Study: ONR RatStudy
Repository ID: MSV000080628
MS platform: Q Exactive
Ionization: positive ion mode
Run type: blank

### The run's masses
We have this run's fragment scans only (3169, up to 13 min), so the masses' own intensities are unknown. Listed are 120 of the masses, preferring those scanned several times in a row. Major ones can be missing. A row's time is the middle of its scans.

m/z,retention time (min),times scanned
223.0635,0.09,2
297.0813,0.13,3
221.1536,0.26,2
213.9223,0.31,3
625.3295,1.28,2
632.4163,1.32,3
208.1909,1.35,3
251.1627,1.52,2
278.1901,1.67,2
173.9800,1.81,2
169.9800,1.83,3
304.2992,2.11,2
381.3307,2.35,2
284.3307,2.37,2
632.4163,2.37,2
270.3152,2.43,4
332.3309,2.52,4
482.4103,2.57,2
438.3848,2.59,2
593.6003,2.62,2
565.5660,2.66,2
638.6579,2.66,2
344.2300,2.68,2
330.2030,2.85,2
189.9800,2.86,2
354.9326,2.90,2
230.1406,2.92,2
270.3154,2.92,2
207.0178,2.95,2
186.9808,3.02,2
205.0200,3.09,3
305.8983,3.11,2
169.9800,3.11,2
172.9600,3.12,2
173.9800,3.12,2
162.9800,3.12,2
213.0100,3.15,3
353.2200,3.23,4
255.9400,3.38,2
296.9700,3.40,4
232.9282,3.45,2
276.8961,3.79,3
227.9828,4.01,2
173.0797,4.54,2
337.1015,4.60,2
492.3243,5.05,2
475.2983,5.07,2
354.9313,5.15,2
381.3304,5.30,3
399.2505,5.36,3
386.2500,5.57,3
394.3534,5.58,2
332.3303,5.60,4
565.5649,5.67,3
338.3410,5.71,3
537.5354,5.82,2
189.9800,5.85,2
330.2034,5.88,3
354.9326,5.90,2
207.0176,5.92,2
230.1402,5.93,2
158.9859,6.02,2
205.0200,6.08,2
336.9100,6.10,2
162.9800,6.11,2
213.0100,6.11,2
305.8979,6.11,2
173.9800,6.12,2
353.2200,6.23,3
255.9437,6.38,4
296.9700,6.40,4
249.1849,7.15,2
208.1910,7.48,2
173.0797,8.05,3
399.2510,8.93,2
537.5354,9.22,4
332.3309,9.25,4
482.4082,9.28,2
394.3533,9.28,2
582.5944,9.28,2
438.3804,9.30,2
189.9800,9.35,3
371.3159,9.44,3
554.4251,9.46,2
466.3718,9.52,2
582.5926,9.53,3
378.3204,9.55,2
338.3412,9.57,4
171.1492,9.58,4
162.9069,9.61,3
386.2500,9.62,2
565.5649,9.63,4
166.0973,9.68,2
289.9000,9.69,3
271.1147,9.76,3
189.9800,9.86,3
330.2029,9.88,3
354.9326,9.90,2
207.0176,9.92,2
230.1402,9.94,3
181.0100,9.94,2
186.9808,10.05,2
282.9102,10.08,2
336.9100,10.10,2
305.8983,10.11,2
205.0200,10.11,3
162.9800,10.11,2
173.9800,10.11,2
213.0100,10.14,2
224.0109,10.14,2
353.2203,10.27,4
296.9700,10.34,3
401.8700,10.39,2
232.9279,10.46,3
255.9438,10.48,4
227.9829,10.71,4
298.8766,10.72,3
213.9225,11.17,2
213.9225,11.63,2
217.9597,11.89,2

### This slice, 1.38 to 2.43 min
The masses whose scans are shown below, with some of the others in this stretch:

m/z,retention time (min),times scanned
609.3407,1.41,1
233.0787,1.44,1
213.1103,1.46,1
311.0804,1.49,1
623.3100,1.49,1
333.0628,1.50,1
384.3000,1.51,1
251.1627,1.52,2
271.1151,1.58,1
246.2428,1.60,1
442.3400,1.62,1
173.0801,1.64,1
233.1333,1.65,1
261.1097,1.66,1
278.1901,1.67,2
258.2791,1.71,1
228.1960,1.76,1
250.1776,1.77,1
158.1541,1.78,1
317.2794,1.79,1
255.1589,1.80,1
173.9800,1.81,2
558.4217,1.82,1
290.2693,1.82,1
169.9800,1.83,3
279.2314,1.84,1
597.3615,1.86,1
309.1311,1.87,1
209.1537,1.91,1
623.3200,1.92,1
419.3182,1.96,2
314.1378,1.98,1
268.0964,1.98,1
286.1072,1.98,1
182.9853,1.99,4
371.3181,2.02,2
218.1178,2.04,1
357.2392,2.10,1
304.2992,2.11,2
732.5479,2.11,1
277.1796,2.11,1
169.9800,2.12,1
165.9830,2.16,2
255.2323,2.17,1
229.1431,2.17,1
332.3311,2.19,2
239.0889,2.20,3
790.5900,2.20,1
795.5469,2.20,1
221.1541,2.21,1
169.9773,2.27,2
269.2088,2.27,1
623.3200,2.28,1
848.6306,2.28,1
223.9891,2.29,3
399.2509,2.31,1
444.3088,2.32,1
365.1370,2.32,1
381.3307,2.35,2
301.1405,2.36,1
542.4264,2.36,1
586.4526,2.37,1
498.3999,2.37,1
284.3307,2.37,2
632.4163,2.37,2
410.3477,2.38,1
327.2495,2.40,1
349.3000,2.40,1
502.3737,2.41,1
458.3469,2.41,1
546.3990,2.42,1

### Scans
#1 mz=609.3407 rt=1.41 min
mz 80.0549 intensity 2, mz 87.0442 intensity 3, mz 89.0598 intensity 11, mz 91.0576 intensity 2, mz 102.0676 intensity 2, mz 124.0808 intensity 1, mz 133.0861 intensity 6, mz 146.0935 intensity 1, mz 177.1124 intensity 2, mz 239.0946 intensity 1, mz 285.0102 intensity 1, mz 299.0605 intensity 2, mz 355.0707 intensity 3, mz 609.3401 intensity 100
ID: Likely Cc1cc(CCC(=O)OCCOCCOCCOC(=O)CCc2cc(C)c(O)c(C(C)(C)C)c2)cc(C(C)(C)C)c1O (C34H50O8, [M+Na]+). Class: Benzene and substituted derivatives. Another ion of the same compound would help confirm this.
Peak formulas, by exact mass:
609.3401 = C34H50NaO8+ precursor
87.0442 = C4H7O2+

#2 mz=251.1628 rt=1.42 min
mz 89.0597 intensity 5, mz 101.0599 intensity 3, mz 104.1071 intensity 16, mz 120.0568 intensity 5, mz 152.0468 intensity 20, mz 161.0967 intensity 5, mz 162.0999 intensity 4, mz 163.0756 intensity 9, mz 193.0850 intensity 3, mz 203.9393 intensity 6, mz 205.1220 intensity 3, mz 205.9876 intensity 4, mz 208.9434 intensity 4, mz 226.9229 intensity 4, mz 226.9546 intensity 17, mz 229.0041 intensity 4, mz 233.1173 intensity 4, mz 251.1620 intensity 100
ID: Mass differences fit C2H6O to 205.1220.

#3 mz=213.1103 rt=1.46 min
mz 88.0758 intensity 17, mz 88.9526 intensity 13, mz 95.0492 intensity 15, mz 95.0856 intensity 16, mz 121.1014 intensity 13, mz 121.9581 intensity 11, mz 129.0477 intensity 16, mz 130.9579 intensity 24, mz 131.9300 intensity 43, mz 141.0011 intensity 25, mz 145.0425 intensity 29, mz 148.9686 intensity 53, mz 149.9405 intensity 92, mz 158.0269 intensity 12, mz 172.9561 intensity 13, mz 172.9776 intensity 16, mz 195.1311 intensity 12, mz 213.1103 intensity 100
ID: Ion formula probably C9H18NaO4+. This spectrum alone may not be enough to confirm it. Much of the strong signal is not assigned to this ion.

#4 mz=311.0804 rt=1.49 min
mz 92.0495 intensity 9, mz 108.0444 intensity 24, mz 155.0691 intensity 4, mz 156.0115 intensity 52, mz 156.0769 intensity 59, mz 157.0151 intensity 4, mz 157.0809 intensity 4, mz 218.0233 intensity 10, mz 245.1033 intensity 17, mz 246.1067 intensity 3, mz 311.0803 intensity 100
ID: Level 2: Sulfadimethoxine | C12H14N4O4S | [M+H]+ | COc1cc(NS(=O)(=O)c2ccc(N)cc2)nc(OC)n1 Ambiguous: Sulfadoxine (COc1ncnc(NS(=O)(=O)c2ccc(N)cc2)c1OC) fits too. Compound class: Benzene and substituted derivatives.
Peak formulas, by exact mass:
311.0803 = C12H15N4O4S+ precursor
245.1033 = C12H13N4O2+ (loss of H2O2S)
218.0233 = C6H8N3O4S+ (loss of C6H7N)
156.0769 = C6H10N3O2+ (loss of C6H5NO2S)
156.0115 = C6H6NO2S+ (loss of C6H9N3O2)
108.0444 = C6H6NO+
92.0495 = C6H6N+

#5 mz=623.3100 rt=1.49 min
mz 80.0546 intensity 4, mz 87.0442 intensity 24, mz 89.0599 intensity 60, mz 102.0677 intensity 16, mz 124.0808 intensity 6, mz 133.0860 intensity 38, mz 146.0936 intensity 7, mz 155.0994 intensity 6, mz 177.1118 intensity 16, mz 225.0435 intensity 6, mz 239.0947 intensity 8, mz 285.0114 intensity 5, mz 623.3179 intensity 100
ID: Unassigned.

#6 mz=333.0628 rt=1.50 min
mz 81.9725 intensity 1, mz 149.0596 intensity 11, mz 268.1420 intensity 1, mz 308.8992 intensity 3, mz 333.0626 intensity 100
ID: Comes out with scan 4, and the two masses fit one molecule, C12H14N4O4S, as [M+H]+ there and [M+Na]+ here. Likely Sulfadimethoxine, COc1cc(NS(=O)(=O)c2ccc(N)cc2)nc(OC)n1 (C12H14N4O4S, [M+Na]+). Class: Benzene and substituted derivatives. Another ion of the same compound would help confirm this.
Peak formulas, by exact mass:
333.0626 = C12H14N4NaO4S+ precursor
149.0596 = C9H9O2+ (loss of C3H5N4NaO2S)
81.9725 = CHNNaS+

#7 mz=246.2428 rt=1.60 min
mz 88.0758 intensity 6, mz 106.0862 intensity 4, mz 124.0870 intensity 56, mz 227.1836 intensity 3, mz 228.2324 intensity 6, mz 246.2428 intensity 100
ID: Ion formula C14H32NO2+; adduct and structure open.

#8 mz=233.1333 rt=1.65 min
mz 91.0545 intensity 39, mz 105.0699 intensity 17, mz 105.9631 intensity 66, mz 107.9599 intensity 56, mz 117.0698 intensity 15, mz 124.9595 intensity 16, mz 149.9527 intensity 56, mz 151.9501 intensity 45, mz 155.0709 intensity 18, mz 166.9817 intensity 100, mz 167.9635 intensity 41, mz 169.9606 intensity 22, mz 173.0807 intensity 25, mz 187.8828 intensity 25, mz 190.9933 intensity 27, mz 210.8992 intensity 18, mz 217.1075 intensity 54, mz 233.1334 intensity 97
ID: Ion formula probably C18H17+. This scan alone may not settle the call. Much of the strong signal is not assigned to this ion.

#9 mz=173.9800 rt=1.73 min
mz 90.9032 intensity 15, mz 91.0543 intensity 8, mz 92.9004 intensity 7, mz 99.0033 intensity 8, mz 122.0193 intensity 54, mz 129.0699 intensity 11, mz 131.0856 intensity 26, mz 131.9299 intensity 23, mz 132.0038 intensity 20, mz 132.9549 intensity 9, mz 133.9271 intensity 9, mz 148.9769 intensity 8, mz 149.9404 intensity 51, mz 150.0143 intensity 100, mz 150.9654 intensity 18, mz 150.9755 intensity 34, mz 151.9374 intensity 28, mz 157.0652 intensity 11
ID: Likely inorganic or metal-containing ion.

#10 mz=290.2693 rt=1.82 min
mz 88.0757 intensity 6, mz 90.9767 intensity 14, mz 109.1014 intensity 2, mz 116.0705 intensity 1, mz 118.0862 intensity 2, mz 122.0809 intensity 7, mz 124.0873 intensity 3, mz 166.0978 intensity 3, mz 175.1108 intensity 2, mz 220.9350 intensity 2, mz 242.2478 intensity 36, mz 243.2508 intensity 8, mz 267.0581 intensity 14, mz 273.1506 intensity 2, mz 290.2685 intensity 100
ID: C16H36NO3+; most likely C16H35NO3 as [M+H]+. No structure assigned.
Ranked candidates for C16H35NO3 [M+H]+:
N,N-bis(2-hydroxyethyl)dodecan-1-amine oxide, CCCCCCCCCCCC[N+]([O-])(CCO)CCO, p=0.46
not listed, p=0.54
Peak formulas, by exact mass:
290.2685 = C16H36NO3+ precursor
242.2478 = C15H32NO+ (loss of CH4O2)
122.0809 = C4H12NO3+ (loss of C12H24)
118.0862 = C5H12NO2+ (loss of C11H24O)
116.0705 = C5H10NO2+
109.1014 = C8H13+
88.0757 = C4H10NO+

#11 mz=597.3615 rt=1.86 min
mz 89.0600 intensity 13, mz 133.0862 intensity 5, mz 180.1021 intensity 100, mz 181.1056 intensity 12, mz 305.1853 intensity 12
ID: Tentatively Stercobilinogen, CCC1C(=O)NC(Cc2[nH]c(Cc3[nH]c(CC4NC(=O)C(C)C4CC)c(C)c3CCC(=O)O)c(CCC(=O)O)c2C)C1C (C33H48N4O6, [M+H]+). Class: Tetrapyrroles and derivatives.
Ranked candidates for C33H48N4O6 [M+H]+:
Stercobilinogen, CCC1C(=O)NC(Cc2[nH]c(Cc3[nH]c(CC4NC(=O)C(C)C4CC)c(C)c3CCC(=O)O)c(CCC(=O)O)c2C)C1C, p=0.70
not listed, p=0.30
Peak formulas, by exact mass:
305.1853 = C17H25N2O3+
180.1021 = C10H14NO2+

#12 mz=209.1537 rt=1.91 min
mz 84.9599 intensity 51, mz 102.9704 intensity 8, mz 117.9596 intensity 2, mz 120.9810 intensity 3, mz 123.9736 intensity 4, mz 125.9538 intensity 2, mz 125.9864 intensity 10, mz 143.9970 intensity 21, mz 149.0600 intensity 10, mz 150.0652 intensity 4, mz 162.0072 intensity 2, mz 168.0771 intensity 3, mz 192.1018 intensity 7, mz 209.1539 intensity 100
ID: Ion formula probably C13H21O2+. This spectrum alone may not be enough to confirm it.

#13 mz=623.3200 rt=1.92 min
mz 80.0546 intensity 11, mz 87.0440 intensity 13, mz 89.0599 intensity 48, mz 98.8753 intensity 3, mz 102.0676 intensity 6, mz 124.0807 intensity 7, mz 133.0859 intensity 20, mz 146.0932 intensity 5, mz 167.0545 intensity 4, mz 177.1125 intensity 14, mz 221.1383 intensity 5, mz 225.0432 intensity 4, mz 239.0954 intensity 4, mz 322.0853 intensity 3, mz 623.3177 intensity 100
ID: Not annotated.

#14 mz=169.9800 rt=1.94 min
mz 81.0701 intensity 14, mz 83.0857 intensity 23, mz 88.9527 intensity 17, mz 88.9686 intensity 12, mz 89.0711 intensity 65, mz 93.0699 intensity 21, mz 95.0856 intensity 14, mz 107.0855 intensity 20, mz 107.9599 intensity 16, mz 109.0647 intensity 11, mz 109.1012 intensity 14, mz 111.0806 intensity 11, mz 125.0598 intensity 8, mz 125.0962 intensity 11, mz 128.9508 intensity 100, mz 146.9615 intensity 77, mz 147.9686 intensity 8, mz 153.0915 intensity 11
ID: Unassigned.

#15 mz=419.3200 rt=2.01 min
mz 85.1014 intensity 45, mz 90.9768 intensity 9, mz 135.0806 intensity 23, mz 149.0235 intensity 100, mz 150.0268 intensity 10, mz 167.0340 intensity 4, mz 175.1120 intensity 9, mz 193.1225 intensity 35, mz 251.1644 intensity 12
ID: Tentative formulas, best first: C23H47O4S+, score 0.10.

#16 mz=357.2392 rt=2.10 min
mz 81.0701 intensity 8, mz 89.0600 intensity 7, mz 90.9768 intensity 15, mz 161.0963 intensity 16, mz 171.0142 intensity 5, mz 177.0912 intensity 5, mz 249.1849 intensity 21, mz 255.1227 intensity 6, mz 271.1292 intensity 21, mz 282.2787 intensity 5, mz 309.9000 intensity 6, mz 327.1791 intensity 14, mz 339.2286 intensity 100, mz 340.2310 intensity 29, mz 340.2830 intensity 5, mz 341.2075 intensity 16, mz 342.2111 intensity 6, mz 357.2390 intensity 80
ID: Mass differences fit H2O to 339.2286. Tentative formulas, best first: C18H33N2O5+, score 0.82; C21H34NaO3+, score 0.10. If right, neutral C18H32N2O5, [M+H]+. Under C18H33N2O5+: fragment formulas: 341.2075 C17H29N2O5+, 339.2286 C18H31N2O4+, 271.1292 C12H19N2O5+, 255.1227 C13H19O5+, 249.1849 C16H25O2+, 177.0912 C11H13O2+, 161.0963 C11H13O+, 81.0701 C6H9+.

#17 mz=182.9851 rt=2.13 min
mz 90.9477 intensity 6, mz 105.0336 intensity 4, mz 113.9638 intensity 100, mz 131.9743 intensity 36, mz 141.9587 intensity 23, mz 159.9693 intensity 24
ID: Likely inorganic or metal-containing ion.

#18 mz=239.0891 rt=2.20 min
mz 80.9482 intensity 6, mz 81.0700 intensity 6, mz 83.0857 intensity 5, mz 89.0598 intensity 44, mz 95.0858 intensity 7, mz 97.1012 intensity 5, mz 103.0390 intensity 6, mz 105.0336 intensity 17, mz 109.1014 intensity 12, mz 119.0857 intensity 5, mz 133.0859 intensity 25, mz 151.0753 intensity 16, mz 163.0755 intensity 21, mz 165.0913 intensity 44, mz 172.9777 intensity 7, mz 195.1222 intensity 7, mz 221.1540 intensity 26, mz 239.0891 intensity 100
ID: C10H16NaO5+; most likely C10H16O5 as [M+Na]+. No structure assigned. Another ion of the same compound would help confirm this.
Peak formulas, by exact mass:
239.0891 = C10H16NaO5+ precursor
165.0913 = C10H13O2+
163.0755 = C10H11O2+
151.0753 = C9H11O2+
133.0859 = C6H13O3+ (loss of C4H3NaO2)
119.0857 = C9H11+
109.1014 = C8H13+ (loss of C2H3NaO5)
105.0336 = C7H5O+
103.0390 = C4H7O3+ (loss of C6H9NaO2)
97.1012 = C7H13+ (loss of C3H3NaO5)
95.0858 = C7H11+ (loss of C3H5NaO5)
89.0598 = C4H9O2+ (loss of C6H7NaO3)
83.0857 = C6H11+ (loss of C4H5NaO5)
81.0700 = C6H9+ (loss of C4H7NaO5)

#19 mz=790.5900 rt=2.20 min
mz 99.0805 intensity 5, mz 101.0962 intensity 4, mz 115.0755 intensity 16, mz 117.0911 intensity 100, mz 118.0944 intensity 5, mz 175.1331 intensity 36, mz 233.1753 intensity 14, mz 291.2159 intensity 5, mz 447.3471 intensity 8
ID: Tentatively CC(O)COC(C)COC(C)COC(C)COC(C)COC(C)COC(C)COC(C)COC(C)COC(C)COC(C)COC(C)COC(C)CO or a related isomer (C39H80O14, [M+NH4]+).
Ranked candidates for C39H80O14 [M+NH4]+:
CC(O)COC(C)COC(C)COC(C)COC(C)COC(C)COC(C)COC(C)COC(C)COC(C)COC(C)COC(C)COC(C)CO, p=0.44
not listed, p=0.56
Peak formulas, by exact mass:
291.2159 = C15H31O5+
233.1753 = C12H25O4+
175.1331 = C9H19O3+
117.0911 = C6H13O2+
115.0755 = C6H11O2+
101.0962 = C6H13O+
99.0805 = C6H11O+

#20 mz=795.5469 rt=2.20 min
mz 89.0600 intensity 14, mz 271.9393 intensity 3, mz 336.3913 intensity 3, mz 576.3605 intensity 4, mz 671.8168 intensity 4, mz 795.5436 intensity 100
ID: Appears at about the same time as scan 19, and the two masses fit one molecule, C39H80O14, as [M+NH4]+ there and [M+Na]+ here. Tentatively CC(O)COC(C)COC(C)COC(C)COC(C)COC(C)COC(C)COC(C)COC(C)COC(C)COC(C)COC(C)COC(C)CO (C39H80O14, [M+Na]+). Class: Organooxygen compounds. Another ion of the same compound would help confirm this.
Peak formulas, by exact mass:
795.5436 = C39H80NaO14+ precursor
89.0600 = C4H9O2+

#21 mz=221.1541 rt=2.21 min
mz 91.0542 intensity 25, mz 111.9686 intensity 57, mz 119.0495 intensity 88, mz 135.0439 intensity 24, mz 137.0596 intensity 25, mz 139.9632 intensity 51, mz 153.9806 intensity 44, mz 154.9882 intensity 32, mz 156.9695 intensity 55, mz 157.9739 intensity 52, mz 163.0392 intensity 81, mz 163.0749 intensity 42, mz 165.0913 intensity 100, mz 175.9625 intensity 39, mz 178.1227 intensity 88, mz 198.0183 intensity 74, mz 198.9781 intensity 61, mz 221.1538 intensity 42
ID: C14H21O2+; most likely C14H20O2 as [M+H]+. No structure assigned. Much of the strong signal is not assigned to this ion.

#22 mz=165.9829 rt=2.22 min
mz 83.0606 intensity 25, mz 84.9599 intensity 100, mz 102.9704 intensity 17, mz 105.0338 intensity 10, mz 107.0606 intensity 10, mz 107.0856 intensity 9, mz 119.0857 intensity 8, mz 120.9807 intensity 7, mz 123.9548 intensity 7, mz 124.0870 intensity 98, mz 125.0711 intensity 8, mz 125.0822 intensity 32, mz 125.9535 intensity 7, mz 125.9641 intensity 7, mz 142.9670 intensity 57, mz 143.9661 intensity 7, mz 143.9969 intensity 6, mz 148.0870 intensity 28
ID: No confident match or formula.

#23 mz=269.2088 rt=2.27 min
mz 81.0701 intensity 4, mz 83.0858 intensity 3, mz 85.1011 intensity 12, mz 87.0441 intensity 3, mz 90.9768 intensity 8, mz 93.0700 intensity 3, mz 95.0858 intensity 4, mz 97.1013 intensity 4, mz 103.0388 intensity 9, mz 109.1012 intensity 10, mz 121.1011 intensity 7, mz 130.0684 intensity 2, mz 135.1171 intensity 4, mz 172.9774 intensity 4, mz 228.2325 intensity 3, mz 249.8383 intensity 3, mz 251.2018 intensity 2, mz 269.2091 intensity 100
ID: Likely inorganic or metal-containing ion. This scan alone may not settle the call.

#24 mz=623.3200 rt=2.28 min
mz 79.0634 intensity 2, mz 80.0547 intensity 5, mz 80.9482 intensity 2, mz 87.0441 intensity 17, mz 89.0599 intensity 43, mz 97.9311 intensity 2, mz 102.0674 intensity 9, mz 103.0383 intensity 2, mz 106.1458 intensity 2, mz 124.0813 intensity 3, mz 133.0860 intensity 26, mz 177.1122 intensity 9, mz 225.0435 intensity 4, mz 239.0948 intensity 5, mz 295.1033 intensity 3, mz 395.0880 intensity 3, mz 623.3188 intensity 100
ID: No confident match or formula.

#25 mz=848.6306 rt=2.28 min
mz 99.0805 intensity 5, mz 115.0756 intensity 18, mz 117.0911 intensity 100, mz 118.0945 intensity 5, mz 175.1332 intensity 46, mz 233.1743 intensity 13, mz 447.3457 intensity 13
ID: Tentatively CC(O)COC(C)COC(C)COC(C)COC(C)COC(C)COC(C)COC(C)COC(C)COC(C)COC(C)COC(C)COC(C)COC(C)CO or a related isomer (C42H86O15, [M+NH4]+). Class: Organooxygen compounds.
Ranked candidates for C42H86O15 [M+NH4]+:
CC(O)COC(C)COC(C)COC(C)COC(C)COC(C)COC(C)COC(C)COC(C)COC(C)COC(C)COC(C)COC(C)COC(C)CO, p=0.46
not listed, p=0.54
Peak formulas, by exact mass:
447.3457 = C28H47O4+
233.1743 = C12H25O4+
175.1332 = C9H19O3+
117.0911 = C6H13O2+
115.0756 = C6H11O2+
99.0805 = C6H11O+

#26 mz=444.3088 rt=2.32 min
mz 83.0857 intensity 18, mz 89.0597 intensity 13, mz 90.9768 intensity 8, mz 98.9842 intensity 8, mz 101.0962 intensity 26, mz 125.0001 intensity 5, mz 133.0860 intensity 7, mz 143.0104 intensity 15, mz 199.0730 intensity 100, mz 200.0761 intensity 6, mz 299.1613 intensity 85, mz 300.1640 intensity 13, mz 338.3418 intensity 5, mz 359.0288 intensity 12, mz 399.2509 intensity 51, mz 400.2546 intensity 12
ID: C20H47NO7P+; most likely C20H43O7P as [M+NH4]+. No structure assigned.
Peak formulas, by exact mass:
399.2509 = C18H40O7P+ (loss of C2H7N)
299.1613 = C12H28O6P+ (loss of C8H19NO)
199.0730 = C6H16O5P+
143.0104 = C2H8O5P+
133.0860 = C6H13O3+
125.0001 = C2H6O4P+
101.0962 = C6H13O+
98.9842 = H4O4P+
89.0597 = C4H9O2+
83.0857 = C6H11+

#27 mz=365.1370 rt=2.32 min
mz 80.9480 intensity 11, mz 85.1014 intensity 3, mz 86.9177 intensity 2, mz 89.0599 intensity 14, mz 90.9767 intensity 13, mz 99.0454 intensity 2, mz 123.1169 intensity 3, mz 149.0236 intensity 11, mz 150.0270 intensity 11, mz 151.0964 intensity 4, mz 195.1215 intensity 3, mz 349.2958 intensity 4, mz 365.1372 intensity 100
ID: Ion formula C20H22NaO5+; adduct and structure open. Another ion of the same compound would help confirm this.

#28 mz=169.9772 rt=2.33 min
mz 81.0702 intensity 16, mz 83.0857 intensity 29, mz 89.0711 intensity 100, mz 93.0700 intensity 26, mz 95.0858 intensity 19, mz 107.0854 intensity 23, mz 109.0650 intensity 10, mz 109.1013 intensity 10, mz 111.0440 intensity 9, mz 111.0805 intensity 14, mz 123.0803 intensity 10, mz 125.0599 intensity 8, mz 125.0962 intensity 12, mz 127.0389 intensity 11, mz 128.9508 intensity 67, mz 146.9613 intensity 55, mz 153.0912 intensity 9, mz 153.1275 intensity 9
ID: Not annotated.

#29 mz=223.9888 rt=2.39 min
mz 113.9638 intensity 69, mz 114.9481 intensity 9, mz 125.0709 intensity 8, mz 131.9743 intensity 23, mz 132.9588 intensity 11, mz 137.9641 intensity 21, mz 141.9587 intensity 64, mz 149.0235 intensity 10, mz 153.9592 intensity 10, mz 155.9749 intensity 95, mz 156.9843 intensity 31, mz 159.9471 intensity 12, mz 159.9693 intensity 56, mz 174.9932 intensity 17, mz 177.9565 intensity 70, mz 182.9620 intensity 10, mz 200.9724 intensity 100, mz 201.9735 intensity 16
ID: Likely inorganic or metal-containing ion.

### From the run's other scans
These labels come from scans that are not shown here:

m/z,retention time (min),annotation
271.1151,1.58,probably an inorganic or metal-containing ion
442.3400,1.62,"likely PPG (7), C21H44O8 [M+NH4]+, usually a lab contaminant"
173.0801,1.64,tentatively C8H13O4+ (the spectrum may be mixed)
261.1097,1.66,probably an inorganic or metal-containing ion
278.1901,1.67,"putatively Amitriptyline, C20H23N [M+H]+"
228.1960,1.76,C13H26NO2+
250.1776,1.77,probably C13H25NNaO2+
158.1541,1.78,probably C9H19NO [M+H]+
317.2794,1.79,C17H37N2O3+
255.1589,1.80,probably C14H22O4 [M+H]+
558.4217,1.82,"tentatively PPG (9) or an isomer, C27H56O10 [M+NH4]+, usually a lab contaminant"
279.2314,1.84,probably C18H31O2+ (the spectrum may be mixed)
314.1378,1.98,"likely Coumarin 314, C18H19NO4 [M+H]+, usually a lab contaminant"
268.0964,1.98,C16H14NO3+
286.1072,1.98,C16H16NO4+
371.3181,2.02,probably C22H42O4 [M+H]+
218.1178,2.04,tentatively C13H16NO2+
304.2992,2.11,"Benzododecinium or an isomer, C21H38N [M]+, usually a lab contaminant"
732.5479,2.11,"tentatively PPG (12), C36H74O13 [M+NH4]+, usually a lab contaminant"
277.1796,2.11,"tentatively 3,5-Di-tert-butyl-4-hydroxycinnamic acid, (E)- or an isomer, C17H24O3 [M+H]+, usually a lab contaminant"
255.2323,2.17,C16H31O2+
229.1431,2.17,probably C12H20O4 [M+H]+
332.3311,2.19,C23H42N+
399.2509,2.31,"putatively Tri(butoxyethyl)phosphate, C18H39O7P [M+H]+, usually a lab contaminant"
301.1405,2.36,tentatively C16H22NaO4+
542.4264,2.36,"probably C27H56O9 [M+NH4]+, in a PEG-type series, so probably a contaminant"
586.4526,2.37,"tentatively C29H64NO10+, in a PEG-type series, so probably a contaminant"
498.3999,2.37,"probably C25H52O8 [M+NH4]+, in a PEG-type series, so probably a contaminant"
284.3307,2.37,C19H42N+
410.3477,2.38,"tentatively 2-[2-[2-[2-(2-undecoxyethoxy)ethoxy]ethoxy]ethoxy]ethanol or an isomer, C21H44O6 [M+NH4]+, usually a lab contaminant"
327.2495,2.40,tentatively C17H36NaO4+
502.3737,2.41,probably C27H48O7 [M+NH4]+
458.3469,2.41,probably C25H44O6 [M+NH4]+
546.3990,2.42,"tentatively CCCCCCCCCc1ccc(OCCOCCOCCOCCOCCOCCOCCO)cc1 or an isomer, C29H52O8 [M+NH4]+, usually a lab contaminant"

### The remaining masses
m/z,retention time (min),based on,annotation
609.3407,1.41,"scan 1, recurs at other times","likely Cc1cc(CCC(=O)OCCOCCOCCOC(=O)CCc2cc(C)c(O)c(C(C)(C)C)c2)cc(C(C)(C)C)c1O, C34H50O8 [M+Na]+, usually a lab contaminant (perhaps background, or a peak's tail)"
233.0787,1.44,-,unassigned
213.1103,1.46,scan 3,tentatively C9H18NaO4+ (the spectrum may be mixed)
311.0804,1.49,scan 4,"putatively Sulfadimethoxine or an isomer, C12H14N4O4S [M+H]+, often an added standard"
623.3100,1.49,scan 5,unassigned
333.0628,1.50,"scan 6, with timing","probably [M+Na]+ of the molecule that gives 311.0804 (putatively Sulfadimethoxine or an isomer), often an added standard"
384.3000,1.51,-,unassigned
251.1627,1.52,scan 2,unassigned
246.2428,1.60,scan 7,probably C14H32NO2+
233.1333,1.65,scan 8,tentatively C18H17+ (the spectrum may be mixed)
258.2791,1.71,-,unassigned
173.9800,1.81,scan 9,probably an inorganic or metal-containing ion
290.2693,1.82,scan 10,probably C16H35NO3 [M+H]+
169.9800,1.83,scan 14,unassigned
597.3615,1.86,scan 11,"tentatively Stercobilinogen, C33H48N4O6 [M+H]+"
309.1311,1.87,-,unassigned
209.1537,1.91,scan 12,tentatively C13H21O2+
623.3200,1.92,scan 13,unassigned
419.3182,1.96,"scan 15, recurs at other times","unassigned (perhaps background, or a peak's tail)"
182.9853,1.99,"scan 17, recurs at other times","probably an inorganic or metal-containing ion (perhaps background, or a peak's tail)"
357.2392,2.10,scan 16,unassigned
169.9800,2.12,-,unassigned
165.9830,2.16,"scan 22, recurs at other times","unassigned (perhaps background, or a peak's tail)"
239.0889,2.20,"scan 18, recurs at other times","probably C10H16O5 [M+Na]+ (perhaps background, or a peak's tail)"
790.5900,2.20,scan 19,"tentatively CC(O)COC(C)COC(C)COC(C)COC(C)COC(C)COC(C)COC(C)COC(C)COC(C)COC(C)COC(C)COC(C)CO or an isomer, C39H80O14 [M+NH4]+, usually a lab contaminant"
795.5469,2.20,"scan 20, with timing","probably [M+Na]+ of the molecule that gives 790.5900 (C39H80O14), usually a lab contaminant"
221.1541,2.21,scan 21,probably C14H20O2 [M+H]+ (the spectrum may be mixed)
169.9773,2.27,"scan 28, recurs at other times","unassigned (perhaps background, or a peak's tail)"
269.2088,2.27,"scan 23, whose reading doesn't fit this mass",unassigned
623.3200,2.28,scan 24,unassigned
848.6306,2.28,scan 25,"tentatively CC(O)COC(C)COC(C)COC(C)COC(C)COC(C)COC(C)COC(C)COC(C)COC(C)COC(C)COC(C)COC(C)COC(C)CO or an isomer, C42H86O15 [M+NH4]+, usually a lab contaminant"
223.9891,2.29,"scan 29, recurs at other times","probably an inorganic or metal-containing ion (perhaps background, or a peak's tail)"
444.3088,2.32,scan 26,probably C20H43O7P [M+NH4]+
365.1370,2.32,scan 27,probably C20H22NaO5+
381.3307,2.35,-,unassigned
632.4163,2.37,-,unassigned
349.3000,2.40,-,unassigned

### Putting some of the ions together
- At 1.49 min, 2 masses probably come from one molecule, putatively Sulfadimethoxine or an isomer (C12H14N4O4S), often an added standard: 311.0804 [M+H]+ and 333.0628 [M+Na]+.
- At 2.20 min, 2 masses probably come from one molecule, tentatively CC(O)COC(C)COC(C)COC(C)COC(C)COC(C)COC(C)COC(C)COC(C)COC(C)COC(C)COC(C)COC(C)CO or an isomer (C39H80O14), usually a lab contaminant: 790.5900 [M+NH4]+ and 795.5469 [M+Na]+.